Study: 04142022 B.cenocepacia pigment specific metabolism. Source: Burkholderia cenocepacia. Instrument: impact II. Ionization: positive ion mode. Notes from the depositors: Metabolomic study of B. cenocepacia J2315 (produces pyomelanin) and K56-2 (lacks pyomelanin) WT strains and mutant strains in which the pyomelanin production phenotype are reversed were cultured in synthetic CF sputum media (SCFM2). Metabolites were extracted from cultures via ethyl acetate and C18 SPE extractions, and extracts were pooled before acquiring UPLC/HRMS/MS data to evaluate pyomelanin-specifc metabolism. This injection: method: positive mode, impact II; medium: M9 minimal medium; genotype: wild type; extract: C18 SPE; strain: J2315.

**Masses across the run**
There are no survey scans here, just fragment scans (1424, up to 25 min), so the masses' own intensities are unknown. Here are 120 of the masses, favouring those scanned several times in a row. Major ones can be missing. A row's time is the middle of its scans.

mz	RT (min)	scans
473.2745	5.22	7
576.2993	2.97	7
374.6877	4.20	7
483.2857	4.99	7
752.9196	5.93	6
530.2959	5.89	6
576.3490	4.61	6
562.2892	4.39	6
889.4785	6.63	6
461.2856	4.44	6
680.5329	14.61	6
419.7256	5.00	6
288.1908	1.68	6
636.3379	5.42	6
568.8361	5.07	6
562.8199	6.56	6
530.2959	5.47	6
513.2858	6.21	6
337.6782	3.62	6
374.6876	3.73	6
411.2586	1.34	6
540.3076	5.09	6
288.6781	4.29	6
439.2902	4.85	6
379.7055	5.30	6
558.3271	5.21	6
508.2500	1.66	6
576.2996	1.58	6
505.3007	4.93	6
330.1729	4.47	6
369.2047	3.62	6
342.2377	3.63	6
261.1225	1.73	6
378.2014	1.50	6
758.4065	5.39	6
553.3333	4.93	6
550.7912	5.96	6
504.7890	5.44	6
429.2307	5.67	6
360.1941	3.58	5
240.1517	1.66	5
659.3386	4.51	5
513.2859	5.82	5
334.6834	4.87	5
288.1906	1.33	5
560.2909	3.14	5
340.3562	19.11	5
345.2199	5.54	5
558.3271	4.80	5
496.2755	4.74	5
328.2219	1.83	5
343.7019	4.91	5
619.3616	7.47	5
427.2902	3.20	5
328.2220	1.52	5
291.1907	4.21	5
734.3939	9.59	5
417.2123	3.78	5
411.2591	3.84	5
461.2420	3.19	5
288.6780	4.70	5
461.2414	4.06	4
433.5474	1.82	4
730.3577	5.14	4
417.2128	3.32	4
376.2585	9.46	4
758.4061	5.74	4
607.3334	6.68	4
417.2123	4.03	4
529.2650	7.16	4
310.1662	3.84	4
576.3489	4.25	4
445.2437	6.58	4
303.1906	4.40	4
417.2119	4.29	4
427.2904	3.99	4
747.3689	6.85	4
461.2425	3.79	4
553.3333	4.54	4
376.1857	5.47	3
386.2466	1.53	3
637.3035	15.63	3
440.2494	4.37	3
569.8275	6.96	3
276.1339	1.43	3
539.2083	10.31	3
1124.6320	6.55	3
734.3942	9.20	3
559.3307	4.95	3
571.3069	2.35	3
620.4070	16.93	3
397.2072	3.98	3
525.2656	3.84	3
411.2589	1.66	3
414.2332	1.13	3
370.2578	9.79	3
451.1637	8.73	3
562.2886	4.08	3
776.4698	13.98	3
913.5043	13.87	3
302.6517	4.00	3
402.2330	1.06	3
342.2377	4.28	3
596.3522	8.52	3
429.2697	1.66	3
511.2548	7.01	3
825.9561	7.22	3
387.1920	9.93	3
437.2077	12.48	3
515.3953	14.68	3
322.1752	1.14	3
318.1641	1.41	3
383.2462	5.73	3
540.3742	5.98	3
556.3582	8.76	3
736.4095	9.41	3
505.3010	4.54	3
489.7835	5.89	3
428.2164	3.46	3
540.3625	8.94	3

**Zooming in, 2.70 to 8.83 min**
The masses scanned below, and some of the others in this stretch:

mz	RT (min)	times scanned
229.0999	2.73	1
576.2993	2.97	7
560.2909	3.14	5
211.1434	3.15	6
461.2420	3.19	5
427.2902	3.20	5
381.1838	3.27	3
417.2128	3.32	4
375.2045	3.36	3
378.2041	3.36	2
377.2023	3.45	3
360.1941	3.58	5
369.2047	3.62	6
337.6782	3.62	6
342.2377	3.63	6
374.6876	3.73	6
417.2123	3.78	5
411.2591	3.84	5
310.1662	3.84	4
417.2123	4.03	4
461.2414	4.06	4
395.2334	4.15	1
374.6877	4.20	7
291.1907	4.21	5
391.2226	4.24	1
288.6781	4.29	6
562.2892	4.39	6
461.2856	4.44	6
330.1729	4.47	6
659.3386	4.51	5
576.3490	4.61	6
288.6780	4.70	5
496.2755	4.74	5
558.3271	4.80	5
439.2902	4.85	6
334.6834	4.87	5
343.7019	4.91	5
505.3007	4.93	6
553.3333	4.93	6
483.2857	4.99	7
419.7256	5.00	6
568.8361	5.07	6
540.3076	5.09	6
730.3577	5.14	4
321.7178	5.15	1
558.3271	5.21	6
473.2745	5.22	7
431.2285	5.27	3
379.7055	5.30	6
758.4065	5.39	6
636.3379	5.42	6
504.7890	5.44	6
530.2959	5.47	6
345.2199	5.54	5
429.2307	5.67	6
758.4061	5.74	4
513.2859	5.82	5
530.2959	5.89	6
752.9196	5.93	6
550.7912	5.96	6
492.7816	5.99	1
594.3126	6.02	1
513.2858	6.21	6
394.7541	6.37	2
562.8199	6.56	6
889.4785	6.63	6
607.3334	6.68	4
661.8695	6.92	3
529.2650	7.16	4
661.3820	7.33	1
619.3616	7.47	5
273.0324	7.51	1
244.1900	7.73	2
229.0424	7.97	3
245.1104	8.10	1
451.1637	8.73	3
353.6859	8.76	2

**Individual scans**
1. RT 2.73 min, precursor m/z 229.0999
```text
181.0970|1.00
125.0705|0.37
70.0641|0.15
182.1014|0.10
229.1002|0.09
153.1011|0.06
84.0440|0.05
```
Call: [M+H]+ of C10H16N2O2S; a weak lead is cyclo(methionylpropyl), CSCCC1NC(=O)C2CCCN2C1=O or something close to it.
Peak formulas, by exact mass:
  m/z 70.0641 C4H8N+
  m/z 84.0440 C4H6NO+
  m/z 125.0705 C6H9N2O+
  m/z 153.1011 C8H13N2O+ (C2H4OS lost)
  m/z 181.0970 C9H13N2O2+ (CH4S lost)
  m/z 229.1002 precursor

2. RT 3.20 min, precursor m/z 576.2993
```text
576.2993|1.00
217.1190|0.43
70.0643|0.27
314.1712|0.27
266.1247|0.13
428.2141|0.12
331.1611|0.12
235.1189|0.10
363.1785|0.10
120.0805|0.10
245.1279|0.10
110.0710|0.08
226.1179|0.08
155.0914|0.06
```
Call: Low-mass fragments fit 120.0805 C8H10N+, 110.0710 C5H8N3+, 70.0643 C4H8N+. Often a marker: 120.0805 (phenylalanine immonium), 110.0710 (histidine immonium), 70.0643 (proline immonium); isomers are possible.

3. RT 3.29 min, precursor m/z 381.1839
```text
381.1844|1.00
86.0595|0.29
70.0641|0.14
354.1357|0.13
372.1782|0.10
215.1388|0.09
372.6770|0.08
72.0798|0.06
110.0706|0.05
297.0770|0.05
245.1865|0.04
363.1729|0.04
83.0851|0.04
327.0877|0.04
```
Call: Losses from the precursor: H2O to 363.1729. Low-mass fragments fit 110.0706 C5H8N3+, 86.0595 C4H8NO+, 83.0851 C6H11+, 72.0798 C4H10N+. Often a marker: 110.0706 (histidine immonium); isomers are possible.

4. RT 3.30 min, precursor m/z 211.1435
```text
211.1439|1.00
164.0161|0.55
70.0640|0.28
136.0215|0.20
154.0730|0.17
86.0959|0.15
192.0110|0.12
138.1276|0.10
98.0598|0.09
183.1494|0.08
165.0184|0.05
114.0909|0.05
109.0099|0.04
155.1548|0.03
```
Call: Composition C11H19N2O2+; not identified further.

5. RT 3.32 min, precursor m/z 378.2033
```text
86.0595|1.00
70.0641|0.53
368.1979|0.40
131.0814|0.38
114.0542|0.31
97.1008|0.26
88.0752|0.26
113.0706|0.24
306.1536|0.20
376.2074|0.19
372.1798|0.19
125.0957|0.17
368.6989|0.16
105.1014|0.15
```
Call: Low-mass fragments fit 131.0814 C5H11N2O2+, 125.0957 C8H13O+, 114.0542 C5H8NO2+, 113.0706 C5H9N2O+, 105.1014 C4H13N2O+, 97.1008 C7H13+, 88.0752 C4H10NO+, 86.0595 C4H8NO+.

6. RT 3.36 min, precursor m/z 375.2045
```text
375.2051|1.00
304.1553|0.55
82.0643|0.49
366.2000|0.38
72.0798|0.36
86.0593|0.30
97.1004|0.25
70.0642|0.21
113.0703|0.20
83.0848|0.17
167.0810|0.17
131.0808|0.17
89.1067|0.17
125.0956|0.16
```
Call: Low-mass fragments fit 167.0810 C8H11N2O2+, 131.0808 C5H11N2O2+, 125.0956 C8H13O+, 113.0703 C5H9N2O+, 97.1004 C7H13+, 89.1067 C4H13N2+, 86.0593 C4H8NO+, 83.0848 C6H11+, 82.0643 C5H8N+.

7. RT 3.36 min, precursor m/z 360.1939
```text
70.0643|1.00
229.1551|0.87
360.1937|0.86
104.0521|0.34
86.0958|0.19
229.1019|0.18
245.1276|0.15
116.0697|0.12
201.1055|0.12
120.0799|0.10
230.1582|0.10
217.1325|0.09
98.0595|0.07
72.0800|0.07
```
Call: Likely formula C16H29N3O4S ([M+H]+, ion C16H30N3O4S+).
Structure candidates for C16H29N3O4S [M+H]+, most likely first:
  Met-Pro-Leu, CSCCC(N)C(=O)N1CCCC1C(=O)NC(CC(C)C)C(=O)O, p=20%
  Met-Pro-Ile, CCC(C)C(NC(=O)C1CCCN1C(=O)C(N)CCSC)C(=O)O, p=17%
  other, p=63%
Peak formulas, by exact mass:
  m/z 70.0643 C4H8N+
  m/z 72.0800 C4H10N+
  m/z 86.0958 C5H12N+
  m/z 98.0595 C5H8NO+
  m/z 104.0521 C4H10NS+
  m/z 116.0697 C5H10NO2+
  m/z 120.0799 C8H10N+
  m/z 201.1055 C9H17N2OS+
  m/z 217.1325 C13H17N2O+
  m/z 245.1276 C14H17N2O2+
  m/z 360.1937 precursor

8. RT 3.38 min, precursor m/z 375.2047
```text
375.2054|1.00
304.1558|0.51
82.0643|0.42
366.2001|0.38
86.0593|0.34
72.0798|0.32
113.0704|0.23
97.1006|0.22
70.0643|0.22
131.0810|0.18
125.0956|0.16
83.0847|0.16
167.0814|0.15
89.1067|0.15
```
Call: Low-mass fragments fit 167.0814 C8H11N2O2+, 131.0810 C5H11N2O2+, 125.0956 C8H13O+, 113.0704 C5H9N2O+, 97.1006 C7H13+, 89.1067 C4H13N2+, 86.0593 C4H8NO+, 83.0847 C6H11+, 82.0643 C5H8N+, 70.0643 C4H8N+. Often a marker: 70.0643 (proline immonium); isomers are possible.

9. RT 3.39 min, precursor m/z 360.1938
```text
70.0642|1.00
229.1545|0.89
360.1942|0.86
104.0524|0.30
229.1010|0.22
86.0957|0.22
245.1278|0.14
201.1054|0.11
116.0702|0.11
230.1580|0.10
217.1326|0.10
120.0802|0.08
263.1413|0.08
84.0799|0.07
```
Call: Likely formula C16H29N3O4S ([M+H]+, ion C16H30N3O4S+).
Structure candidates for C16H29N3O4S [M+H]+, most likely first:
  Met-Pro-Ile, CCC(C)C(NC(=O)C1CCCN1C(=O)C(N)CCSC)C(=O)O, p=19%
  Met-Pro-Leu, CSCCC(N)C(=O)N1CCCC1C(=O)NC(CC(C)C)C(=O)O, p=8%
  Met-Ile-Pro, CCC(C)C(NC(=O)C(N)CCSC)C(=O)N1CCCC1C(=O)O, p=7%
  Met-Leu-Pro, CSCCC(N)C(=O)NC(CC(C)C)C(=O)N1CCCC1C(=O)O, p=3%
  other, p=63%
Peak formulas, by exact mass:
  m/z 70.0642 C4H8N+
  m/z 84.0799 C5H10N+
  m/z 86.0957 C5H12N+
  m/z 104.0524 C4H10NS+
  m/z 116.0702 C5H10NO2+
  m/z 120.0802 C8H10N+
  m/z 201.1054 C9H17N2OS+
  m/z 217.1326 C13H17N2O+
  m/z 229.1545 C11H21N2O3+
  m/z 245.1278 C14H17N2O2+
  m/z 263.1413 C11H23N2O3S+ (C5H7NO lost)
  m/z 360.1942 precursor

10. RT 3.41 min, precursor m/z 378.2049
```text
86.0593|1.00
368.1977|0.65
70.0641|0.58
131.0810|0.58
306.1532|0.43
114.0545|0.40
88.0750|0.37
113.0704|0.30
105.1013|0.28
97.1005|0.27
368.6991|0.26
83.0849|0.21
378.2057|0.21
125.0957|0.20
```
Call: Best ion formula, uncertain: C16H32N3O5S+. Another ion of the same compound would help confirm this.
Peak formulas, by exact mass:
  m/z 70.0641 C4H8N+
  m/z 83.0849 C6H11+
  m/z 86.0593 C4H8NO+
  m/z 88.0750 C4H10NO+
  m/z 97.1005 C7H13+
  m/z 105.1013 C4H13N2O+
  m/z 113.0704 C5H9N2O+
  m/z 114.0545 C5H8NO2+
  m/z 125.0957 C8H13O+
  m/z 131.0810 C5H11N2O2+
  m/z 378.2057 precursor

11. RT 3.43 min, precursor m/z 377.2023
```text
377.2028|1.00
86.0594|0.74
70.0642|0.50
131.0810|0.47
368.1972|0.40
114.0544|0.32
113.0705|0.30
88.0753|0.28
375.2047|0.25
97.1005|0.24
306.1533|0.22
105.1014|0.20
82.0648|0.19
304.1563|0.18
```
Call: Low-mass fragments fit 131.0810 C5H11N2O2+, 114.0544 C5H8NO2+, 113.0705 C5H9N2O+, 105.1014 C4H13N2O+, 97.1005 C7H13+, 88.0753 C4H10NO+, 86.0594 C4H8NO+, 82.0648 C5H8N+, 70.0642 C4H8N+. Often a marker: 70.0642 (proline immonium); isomers are possible.

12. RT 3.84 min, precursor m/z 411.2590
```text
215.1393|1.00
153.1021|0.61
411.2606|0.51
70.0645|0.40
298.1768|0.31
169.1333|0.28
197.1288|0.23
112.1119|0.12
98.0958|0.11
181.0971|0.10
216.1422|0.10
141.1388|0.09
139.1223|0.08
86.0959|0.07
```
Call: Likely formula C20H34N4O5 ([M+H]+, ion C20H35N4O5+).
Peak formulas, by exact mass:
  m/z 70.0645 C4H8N+
  m/z 86.0959 C5H12N+
  m/z 98.0958 C6H12N+
  m/z 112.1119 C7H14N+
  m/z 139.1223 C8H15N2+
  m/z 141.1388 C8H17N2+
  m/z 153.1021 C8H13N2O+
  m/z 169.1333 C9H17N2O+
  m/z 181.0971 C9H13N2O2+
  m/z 411.2606 precursor

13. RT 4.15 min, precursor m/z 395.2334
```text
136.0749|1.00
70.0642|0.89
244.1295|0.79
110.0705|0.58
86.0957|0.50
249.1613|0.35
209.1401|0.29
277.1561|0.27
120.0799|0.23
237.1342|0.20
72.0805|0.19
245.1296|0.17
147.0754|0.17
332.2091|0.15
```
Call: Low-mass fragments fit 147.0754 C5H11N2O3+, 136.0749 C8H10NO+, 120.0799 C8H10N+, 110.0705 C5H8N3+, 86.0957 C5H12N+, 72.0805 C4H10N+. Often a marker: 136.0749 (tyrosine immonium), 120.0799 (phenylalanine immonium), 110.0705 (histidine immonium); isomers are possible.

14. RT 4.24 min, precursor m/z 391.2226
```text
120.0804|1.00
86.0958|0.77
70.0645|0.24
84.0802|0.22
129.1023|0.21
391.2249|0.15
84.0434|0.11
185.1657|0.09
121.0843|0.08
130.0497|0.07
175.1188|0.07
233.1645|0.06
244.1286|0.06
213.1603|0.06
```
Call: Formula candidates: C21H31N2O5+, score 0.12. Low-mass fragments fit 130.0497 C5H8NO3+, 129.1023 C6H13N2O+, 120.0804 C8H10N+, 86.0958 C5H12N+, 84.0802 C5H10N+, 70.0645 C4H8N+. Often a marker: 120.0804 (phenylalanine immonium), 86.0958 (leucine or isoleucine immonium), 84.0802 (lysine or pipecolate immonium); isomers are possible.

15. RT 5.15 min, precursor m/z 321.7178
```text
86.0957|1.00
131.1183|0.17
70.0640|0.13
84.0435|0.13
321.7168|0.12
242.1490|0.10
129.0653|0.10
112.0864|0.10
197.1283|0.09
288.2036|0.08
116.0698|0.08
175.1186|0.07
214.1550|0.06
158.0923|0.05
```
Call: Low-mass fragments fit 116.0698 C5H10NO2+, 112.0864 C5H10N3+, 86.0957 C5H12N+, 84.0435 C4H6NO+. Often a marker: 86.0957 (leucine or isoleucine immonium); isomers are possible.

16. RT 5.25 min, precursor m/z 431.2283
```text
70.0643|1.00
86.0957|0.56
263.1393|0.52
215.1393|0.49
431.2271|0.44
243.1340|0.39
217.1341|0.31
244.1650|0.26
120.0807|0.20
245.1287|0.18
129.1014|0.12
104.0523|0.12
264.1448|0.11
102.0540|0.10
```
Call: Formula candidates: C19H33N6NaO2P+, score 0.24. Low-mass fragments fit 129.1014 C6H13N2O+, 120.0807 C8H10N+, 102.0540 C4H8NO2+, 86.0957 C5H12N+, 70.0643 C4H8N+. Often a marker: 120.0807 (phenylalanine immonium), 86.0957 (leucine or isoleucine immonium), 70.0643 (proline immonium); isomers are possible.

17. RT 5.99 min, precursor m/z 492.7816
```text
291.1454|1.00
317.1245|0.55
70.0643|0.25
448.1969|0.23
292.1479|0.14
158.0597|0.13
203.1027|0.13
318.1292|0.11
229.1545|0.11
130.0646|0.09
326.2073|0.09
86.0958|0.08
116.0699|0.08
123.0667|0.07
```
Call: Low-mass fragments fit 130.0646 C9H8N+, 116.0699 C5H10NO2+, 86.0958 C5H12N+, 70.0643 C4H8N+. Often a marker: 70.0643 (proline immonium); isomers are possible.

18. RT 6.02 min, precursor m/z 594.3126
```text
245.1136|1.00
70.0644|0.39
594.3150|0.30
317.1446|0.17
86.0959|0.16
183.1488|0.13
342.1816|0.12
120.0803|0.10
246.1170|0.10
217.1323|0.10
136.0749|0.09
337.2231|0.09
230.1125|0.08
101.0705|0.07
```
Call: Low-mass fragments fit 136.0749 C8H10NO+, 120.0803 C8H10N+, 101.0705 C4H9N2O+, 86.0959 C5H12N+, 70.0644 C4H8N+. Often a marker: 86.0959 (leucine or isoleucine immonium), 70.0644 (proline immonium); isomers are possible.

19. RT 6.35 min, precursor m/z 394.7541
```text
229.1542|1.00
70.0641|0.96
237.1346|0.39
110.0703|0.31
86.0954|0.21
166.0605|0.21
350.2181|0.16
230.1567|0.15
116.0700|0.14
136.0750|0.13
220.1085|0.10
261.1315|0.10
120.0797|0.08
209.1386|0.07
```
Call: Low-mass fragments fit 136.0750 C8H10NO+, 120.0797 C8H10N+, 116.0700 C5H10NO2+, 110.0703 C5H8N3+. Often a marker: 110.0703 (histidine immonium); isomers are possible.

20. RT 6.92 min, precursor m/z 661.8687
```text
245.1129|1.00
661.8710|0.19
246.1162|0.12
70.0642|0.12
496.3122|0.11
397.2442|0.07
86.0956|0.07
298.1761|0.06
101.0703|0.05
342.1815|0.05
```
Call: Low-mass fragments fit 101.0703 C4H9N2O+, 86.0956 C5H12N+.

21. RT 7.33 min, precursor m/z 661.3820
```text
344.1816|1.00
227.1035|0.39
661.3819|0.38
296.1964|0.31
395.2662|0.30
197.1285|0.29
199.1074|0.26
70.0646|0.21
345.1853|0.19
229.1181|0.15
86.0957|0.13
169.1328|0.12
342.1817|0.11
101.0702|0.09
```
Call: Low-mass fragments fit 169.1328 C9H17N2O+, 101.0702 C4H9N2O+, 86.0957 C5H12N+, 70.0646 C4H8N+. Often a marker: 70.0646 (proline immonium); isomers are possible.

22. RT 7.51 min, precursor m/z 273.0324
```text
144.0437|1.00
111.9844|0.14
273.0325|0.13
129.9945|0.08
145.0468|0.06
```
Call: Likely Indolokine A5, O=C(O)c1csc(C(=O)c2c[nH]c3ccccc23)n1 (C13H8N2O3S, [M+H]+). Likely class: Indoles and derivatives.
Structure candidates for C13H8N2O3S [M+H]+, most likely first:
  Indolokine A5, O=C(O)c1csc(C(=O)c2c[nH]c3ccccc23)n1, p=74%
  1H-indole-3-carbonyl 1,3-thiazole-4-carboxylate, O=C(OC(=O)c1c[nH]c2ccccc12)c1cscn1, p=3%
  other, p=23%
Peak formulas, by exact mass:
  m/z 111.9844 C4H2NOS+
  m/z 129.9945 C4H4NO2S+ (*c1nc(C(=O)O)cs1)
  m/z 144.0437 C9H6NO+ (*C(=O)c1c[nH]c2ccccc12)
  m/z 273.0325 precursor

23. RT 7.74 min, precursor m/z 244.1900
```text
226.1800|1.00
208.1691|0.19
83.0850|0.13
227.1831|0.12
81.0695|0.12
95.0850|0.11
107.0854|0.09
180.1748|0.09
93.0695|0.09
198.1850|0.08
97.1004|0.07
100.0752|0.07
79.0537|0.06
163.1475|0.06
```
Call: Likely formula C13H25NO3 ([M+H]+, ion C13H26NO3+).
Structure candidates for C13H25NO3 [M+H]+, most likely first:
  13-amino-13-oxotridecanoic acid, NC(=O)CCCCCCCCCCCC(=O)O (in silico), p=21%
  other, p=79%
Peak formulas, by exact mass:
  m/z 79.0537 C6H7+
  m/z 81.0695 C6H9+
  m/z 83.0850 C6H11+
  m/z 93.0695 C7H9+
  m/z 95.0850 C7H11+
  m/z 97.1004 C7H13+
  m/z 100.0752 C5H10NO+
  m/z 107.0854 C8H11+
  m/z 163.1475 C12H19+
  m/z 180.1748 C12H22N+ (CH2O2 + H2O lost)
  m/z 198.1850 C12H24NO+ (CH2O2 lost)
  m/z 208.1691 C13H22NO+ (2 H2O lost)
  m/z 226.1800 C13H24NO2+ (H2O lost)

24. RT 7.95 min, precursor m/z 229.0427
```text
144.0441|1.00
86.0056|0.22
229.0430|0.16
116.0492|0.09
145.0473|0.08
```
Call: Likely formula C12H8N2OS ([M+H]+, ion C12H9N2OS+). Likely class: Indoles and derivatives.
Peak formulas, by exact mass:
  m/z 86.0056 C3H4NS+
  m/z 116.0492 C8H6N+
  m/z 144.0441 C9H6NO+ (C3H3NS lost)
  m/z 229.0430 precursor

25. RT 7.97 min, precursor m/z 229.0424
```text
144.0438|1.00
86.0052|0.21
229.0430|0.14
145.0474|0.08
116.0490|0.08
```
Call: Likely formula C12H8N2OS ([M+H]+, ion C12H9N2OS+). Likely class: Indoles and derivatives.
Peak formulas, by exact mass:
  m/z 86.0052 C3H4NS+
  m/z 116.0490 C8H6N+
  m/z 144.0438 C9H6NO+ (C3H3NS lost)
  m/z 229.0430 precursor

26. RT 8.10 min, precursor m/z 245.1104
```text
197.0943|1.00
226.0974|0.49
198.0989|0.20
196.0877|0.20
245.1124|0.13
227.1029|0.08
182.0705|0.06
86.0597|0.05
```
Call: Likely formula C13H13N3O2 ([M+H]+, ion C13H14N3O2+). The selected precursor is its M+1 isotope peak.

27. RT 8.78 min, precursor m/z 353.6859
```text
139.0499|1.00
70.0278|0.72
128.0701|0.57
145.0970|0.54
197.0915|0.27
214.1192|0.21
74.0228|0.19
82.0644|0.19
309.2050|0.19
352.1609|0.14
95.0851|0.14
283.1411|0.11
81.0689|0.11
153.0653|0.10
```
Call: Low-mass fragments fit 153.0653 C7H9N2O2+, 145.0970 C6H13N2O2+, 139.0499 C6H7N2O2+, 128.0701 C6H10NO2+, 95.0851 C7H11+, 82.0644 C5H8N+, 81.0689 C6H9+, 74.0228 C2H4NO2+.

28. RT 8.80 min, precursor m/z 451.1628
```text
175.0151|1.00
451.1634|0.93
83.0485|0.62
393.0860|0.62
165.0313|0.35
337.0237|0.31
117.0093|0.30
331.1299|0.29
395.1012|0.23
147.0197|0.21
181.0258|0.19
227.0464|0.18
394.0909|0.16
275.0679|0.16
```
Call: C18H21F2N8O4+ fits the precursor's mass; [M+H]+ of C18H20F2N8O4. Structure not assigned.
Peak formulas, by exact mass:
  m/z 83.0485 C5H7O+
  m/z 117.0093 C3H2FN2O2+
  m/z 393.0860 C14H11F2N8O4+ (C4H10 lost)
  m/z 395.1012 C14H13F2N8O4+ (C4H8 lost)
  m/z 451.1634 precursor

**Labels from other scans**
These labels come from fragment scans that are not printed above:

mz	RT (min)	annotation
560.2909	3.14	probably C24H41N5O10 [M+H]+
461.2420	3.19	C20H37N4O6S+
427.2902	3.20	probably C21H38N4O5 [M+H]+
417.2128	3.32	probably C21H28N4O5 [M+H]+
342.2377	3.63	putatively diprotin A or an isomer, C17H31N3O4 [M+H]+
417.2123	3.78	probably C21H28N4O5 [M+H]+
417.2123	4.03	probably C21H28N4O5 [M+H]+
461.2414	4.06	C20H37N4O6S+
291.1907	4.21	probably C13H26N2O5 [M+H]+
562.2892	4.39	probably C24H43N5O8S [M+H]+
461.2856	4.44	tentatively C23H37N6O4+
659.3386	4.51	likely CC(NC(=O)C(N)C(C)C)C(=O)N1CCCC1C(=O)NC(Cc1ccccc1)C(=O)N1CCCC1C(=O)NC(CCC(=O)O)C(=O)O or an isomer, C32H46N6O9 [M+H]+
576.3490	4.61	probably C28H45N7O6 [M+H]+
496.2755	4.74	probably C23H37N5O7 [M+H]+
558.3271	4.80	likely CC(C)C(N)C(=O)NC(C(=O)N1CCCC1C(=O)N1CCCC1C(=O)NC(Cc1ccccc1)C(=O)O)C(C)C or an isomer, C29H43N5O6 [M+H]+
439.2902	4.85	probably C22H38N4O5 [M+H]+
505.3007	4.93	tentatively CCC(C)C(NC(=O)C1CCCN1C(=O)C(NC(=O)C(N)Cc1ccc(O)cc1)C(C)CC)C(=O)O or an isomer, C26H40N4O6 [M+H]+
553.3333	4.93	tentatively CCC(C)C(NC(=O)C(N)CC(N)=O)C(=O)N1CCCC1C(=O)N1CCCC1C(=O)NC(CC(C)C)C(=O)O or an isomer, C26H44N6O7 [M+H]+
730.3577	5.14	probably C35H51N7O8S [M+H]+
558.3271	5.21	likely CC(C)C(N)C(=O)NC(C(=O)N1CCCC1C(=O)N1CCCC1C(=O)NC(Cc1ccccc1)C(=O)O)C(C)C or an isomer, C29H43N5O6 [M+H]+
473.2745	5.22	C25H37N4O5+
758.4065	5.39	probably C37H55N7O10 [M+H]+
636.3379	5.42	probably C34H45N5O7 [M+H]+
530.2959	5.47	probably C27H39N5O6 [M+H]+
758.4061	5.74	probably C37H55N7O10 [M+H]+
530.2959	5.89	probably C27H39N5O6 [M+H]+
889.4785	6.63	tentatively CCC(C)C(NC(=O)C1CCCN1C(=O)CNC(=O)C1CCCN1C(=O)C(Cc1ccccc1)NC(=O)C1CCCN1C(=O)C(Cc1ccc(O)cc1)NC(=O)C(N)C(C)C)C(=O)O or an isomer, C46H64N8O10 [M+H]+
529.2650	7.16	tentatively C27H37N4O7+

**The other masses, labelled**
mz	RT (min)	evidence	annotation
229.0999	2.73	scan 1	tentatively cyclo(methionylpropyl) or an isomer, C10H16N2O2S [M+H]+
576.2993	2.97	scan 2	unknown
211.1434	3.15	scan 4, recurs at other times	probably C11H19N2O2+ (perhaps background, or a peak's tail)
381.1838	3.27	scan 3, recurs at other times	unknown (perhaps background, or a peak's tail)
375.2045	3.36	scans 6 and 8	unknown
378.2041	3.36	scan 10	tentatively C16H32N3O5S+
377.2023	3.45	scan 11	unknown
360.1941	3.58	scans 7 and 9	probably C16H29N3O4S [M+H]+
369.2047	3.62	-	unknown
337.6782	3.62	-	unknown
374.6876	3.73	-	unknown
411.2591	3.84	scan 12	probably C20H34N4O5 [M+H]+
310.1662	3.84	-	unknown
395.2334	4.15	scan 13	unknown
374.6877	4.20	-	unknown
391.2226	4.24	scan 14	unknown
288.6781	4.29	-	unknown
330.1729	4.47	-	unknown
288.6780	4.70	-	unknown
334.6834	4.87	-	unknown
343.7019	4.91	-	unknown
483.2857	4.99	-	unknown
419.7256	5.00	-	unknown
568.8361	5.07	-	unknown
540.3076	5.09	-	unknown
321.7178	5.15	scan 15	unknown
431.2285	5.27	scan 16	unknown
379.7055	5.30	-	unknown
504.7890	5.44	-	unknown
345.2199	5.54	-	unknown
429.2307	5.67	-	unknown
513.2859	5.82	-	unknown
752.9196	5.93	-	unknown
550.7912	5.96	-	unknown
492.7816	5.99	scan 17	unknown
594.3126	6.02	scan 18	unknown
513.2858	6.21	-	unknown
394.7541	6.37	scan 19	unknown
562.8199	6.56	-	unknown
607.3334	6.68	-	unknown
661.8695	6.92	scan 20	unknown
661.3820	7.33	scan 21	unknown
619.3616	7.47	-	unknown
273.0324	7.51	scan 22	likely Indolokine A5, C13H8N2O3S [M+H]+
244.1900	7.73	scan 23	probably C13H25NO3 [M+H]+
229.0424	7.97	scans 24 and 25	probably C12H8N2OS [M+H]+
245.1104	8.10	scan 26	perhaps an isotope peak of C13H14N3O2+
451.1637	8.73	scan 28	probably C18H20F2N8O4 [M+H]+
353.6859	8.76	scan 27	unknown